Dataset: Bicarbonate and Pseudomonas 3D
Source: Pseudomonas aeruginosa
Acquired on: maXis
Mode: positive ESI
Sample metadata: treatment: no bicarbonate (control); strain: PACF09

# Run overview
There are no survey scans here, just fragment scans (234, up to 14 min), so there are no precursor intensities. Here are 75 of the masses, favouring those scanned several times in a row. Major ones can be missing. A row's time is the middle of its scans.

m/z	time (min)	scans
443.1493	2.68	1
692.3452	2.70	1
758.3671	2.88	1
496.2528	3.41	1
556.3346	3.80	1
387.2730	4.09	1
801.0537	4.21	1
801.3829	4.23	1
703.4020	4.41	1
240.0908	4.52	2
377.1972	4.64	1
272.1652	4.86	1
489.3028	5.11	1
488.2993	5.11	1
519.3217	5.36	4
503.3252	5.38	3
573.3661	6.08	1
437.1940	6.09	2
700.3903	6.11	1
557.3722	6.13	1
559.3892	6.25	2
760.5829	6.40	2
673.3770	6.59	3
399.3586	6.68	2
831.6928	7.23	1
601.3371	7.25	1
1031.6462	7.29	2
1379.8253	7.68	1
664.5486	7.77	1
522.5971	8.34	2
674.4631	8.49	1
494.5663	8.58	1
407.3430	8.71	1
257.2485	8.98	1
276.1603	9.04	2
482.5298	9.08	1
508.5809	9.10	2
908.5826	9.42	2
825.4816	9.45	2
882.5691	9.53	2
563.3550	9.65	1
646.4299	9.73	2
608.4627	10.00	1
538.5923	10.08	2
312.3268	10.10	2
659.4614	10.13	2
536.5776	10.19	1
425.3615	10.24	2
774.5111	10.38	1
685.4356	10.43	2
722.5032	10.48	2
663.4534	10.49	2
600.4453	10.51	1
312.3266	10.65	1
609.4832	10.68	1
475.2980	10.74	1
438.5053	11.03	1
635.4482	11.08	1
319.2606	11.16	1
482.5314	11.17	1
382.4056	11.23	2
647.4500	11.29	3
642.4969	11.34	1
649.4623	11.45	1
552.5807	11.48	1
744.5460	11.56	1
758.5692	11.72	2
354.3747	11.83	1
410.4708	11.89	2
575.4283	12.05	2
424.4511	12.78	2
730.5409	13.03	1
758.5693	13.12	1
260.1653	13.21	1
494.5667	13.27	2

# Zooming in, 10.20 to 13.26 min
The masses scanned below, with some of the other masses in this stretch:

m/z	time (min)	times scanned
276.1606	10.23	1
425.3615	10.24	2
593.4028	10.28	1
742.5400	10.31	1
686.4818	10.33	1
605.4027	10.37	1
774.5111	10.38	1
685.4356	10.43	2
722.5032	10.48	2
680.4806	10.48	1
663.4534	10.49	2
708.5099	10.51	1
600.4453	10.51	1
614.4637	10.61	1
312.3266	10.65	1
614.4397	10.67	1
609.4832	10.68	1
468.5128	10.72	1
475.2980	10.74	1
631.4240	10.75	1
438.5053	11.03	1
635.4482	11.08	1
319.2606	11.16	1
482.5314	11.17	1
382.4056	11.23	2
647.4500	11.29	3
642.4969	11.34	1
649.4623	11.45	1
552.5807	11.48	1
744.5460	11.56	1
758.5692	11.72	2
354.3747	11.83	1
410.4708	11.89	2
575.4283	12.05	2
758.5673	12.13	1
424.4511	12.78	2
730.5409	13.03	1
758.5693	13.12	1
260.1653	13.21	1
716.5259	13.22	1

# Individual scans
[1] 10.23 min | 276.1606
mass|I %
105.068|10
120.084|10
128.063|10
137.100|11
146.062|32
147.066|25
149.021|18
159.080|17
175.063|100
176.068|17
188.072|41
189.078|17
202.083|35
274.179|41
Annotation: Ion C16H22NO3+, likely [M+H]+ of C16H21NO3; structure open. Estimated probability 0.78.
Fragment ions: 128.063: C10H8+• | 147.066: C9H9NO+• | 159.080: C11H11O+ | 175.063: C10H9NO2+• | 188.072: C11H10NO2+ (C5H12O lost) | 189.078: C11H11NO2+•

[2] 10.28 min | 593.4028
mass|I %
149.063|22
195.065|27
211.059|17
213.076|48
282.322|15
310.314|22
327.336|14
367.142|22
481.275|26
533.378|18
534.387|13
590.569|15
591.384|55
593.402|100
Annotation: Neutral losses: C2H4O2 to 533.378.

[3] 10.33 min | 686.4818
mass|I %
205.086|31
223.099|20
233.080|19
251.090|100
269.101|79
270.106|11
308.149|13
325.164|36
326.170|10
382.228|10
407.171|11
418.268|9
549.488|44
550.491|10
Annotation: Unknown.

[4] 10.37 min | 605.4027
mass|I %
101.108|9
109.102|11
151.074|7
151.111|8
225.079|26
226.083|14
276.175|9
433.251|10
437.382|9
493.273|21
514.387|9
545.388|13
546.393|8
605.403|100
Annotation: Best ion formula, uncertain: C33H58NaO8+. Another ion of the same compound would help confirm this.

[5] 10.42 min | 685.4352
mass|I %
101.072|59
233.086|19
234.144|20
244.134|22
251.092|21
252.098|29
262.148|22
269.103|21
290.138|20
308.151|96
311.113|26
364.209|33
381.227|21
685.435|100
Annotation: Ion formula C42H63NaO4P+; adduct and structure open. Another ion of the same compound would help confirm this.

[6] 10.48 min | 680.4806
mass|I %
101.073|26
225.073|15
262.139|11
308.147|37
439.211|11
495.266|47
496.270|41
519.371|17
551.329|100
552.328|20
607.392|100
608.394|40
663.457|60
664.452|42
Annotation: Best ion formula, uncertain: C42H67NO4P+. Estimated probability 0.57. Class: Organic phosphoric acids and derivatives.
Fragment ions: 495.266: C30H40O4P+ | 496.270: C30H41O4P+• | 551.329: C34H48O4P+ | 607.392: C38H56O4P+ (C4H11N lost) | 663.457: C42H64O4P+ (NH3 lost) | 664.452: C41H63NO4P+ (CH4 lost)

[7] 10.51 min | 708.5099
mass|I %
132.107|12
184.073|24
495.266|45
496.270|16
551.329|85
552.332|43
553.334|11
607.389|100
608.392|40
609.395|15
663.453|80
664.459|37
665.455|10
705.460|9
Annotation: Tentative formulas, best first: C42H72NNaO4P+, score 0.08. Neutral losses: C2H7N to 663.453.

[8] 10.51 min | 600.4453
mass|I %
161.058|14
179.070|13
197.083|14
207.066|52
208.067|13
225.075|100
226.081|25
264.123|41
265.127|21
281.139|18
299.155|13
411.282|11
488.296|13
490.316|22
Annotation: Best ion formula, uncertain: C33H62NO8+. This scan alone may not settle the call. Estimated probability 0.74.
Fragment ions: 161.058: C10H9O2+ | 179.070: C10H11O3+ | 197.083: C13H11NO+• | 207.066: C11H11O4+ | 225.075: C11H13O5+ | 264.123: C14H18NO4+ | 265.127: C11H21O7+ | 281.139: C15H21O5+

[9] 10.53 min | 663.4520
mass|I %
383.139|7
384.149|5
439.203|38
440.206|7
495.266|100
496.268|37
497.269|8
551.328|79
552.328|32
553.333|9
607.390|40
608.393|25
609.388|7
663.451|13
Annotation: Putatively Tris(2,4-di-tert-butylphenyl)phosphate (C42H63O4P, [M+H]+): CC(C)(C)c1ccc(OP(=O)(Oc2ccc(C(C)(C)C)cc2C(C)(C)C)Oc2ccc(C(C)(C)C)cc2C(C)(C)C)c(C(C)(C)C)c1. Class: Organic acids and derivatives > Organic phosphoric acids and derivatives.
Fragment ions: 383.139: C22H24O4P+ | 439.203: C26H32O4P+ | 495.266: C30H40O4P+ | 551.328: C34H48O4P+ | 607.390: C38H56O4P+ (C4H8 lost) | 608.393: C38H57O4P+• | 663.451: C42H64O4P+ precursor

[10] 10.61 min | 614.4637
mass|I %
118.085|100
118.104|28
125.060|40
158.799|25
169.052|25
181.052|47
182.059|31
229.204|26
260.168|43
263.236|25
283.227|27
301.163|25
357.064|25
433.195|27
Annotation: Best ion formula, uncertain: C34H64NO8+.

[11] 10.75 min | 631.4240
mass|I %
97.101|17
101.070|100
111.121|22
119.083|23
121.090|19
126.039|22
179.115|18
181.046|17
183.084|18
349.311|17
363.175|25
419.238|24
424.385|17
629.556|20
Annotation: Small ions: 101.070 C4H9N2O+, 97.101 C7H13+.

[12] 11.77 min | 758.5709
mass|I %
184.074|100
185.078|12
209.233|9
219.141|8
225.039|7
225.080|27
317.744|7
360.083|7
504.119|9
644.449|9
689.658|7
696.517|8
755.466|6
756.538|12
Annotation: [M+H]+ of PC 34:2, C42H80NO8P (rule-based lipid annotation).
Fragment ions: 184.074: C5H15NO4P+ | 225.080: C14H11NO2+•

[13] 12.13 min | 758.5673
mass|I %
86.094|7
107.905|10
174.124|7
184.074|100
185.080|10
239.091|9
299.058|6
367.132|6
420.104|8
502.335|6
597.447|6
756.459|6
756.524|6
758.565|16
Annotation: phosphatidylcholine; PC 34:2; C42H80NO8P; [M+H]+.
Fragment ions: 184.074: C5H15NO4P+ | 185.080: C9H13O4+ | 239.091: C12H15O5+ | 597.447: C31H66O8P+ | 758.565: C42H81NO8P+ precursor

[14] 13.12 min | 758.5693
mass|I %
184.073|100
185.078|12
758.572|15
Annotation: phosphatidylcholine; PC 34:2; C42H80NO8P; [M+H]+.
Fragment ions: 184.073: C5H15NO4P+ | 758.572: C42H81NO8P+ precursor

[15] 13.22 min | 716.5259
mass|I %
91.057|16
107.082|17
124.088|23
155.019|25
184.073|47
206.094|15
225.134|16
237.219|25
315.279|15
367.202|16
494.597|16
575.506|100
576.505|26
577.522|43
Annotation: Best ion formula, uncertain: C39H75NO8P+. Estimated probability 0.57. Class: Glycerophospholipids.
Fragment ions: 184.073: C5H15NO4P+ | 206.094: C8H17NO3P+ | 237.219: C16H29O+ | 575.506: C37H67O4+ | 577.522: C37H69O4+

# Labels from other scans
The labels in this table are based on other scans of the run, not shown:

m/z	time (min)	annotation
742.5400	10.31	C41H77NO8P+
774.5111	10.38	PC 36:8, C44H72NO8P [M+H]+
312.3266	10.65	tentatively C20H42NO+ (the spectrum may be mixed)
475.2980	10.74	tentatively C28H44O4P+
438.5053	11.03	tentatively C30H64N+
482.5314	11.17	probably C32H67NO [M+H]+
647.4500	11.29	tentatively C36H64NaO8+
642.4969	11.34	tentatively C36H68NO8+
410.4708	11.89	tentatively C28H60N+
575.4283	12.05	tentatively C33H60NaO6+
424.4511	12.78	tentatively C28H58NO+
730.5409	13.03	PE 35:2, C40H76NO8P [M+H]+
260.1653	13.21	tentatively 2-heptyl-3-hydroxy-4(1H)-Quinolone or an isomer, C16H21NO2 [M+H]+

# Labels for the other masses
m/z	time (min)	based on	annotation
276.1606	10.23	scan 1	probably C16H21NO3 [M+H]+
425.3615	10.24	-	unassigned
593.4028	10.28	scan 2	unassigned
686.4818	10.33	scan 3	unassigned
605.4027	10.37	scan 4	tentatively C33H58NaO8+
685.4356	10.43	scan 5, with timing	probably [M+Na]+ of the molecule that gives 663.4534 (putatively Tris(2,4-di-tert-butylphenyl)phosphate), usually a lab contaminant
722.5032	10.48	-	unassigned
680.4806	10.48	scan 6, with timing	probably [M+NH4]+ of the molecule that gives 663.4534 (putatively Tris(2,4-di-tert-butylphenyl)phosphate), usually a lab contaminant
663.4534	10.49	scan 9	putatively Tris(2,4-di-tert-butylphenyl)phosphate, C42H63O4P [M+H]+, usually a lab contaminant
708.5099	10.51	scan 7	unassigned
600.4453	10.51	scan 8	tentatively C33H62NO8+
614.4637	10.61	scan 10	tentatively C34H64NO8+
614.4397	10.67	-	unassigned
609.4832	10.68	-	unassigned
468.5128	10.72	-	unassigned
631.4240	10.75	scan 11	unassigned
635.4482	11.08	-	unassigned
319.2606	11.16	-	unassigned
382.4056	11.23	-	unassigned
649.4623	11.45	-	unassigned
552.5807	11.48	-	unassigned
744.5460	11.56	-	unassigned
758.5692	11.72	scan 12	PC 34:2, C42H80NO8P [M+H]+
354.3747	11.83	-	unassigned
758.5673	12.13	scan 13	PC 34:2, C42H80NO8P [M+H]+
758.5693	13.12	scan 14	PC 34:2, C42H80NO8P [M+H]+
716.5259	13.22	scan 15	tentatively C39H75NO8P+

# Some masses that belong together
- At 10.49 min, 3 masses probably come from one molecule, putatively Tris(2,4-di-tert-butylphenyl)phosphate (C42H63O4P), usually a lab contaminant: 663.4534 [M+H]+, 685.4356 [M+Na]+ and 680.4806 [M+NH4]+.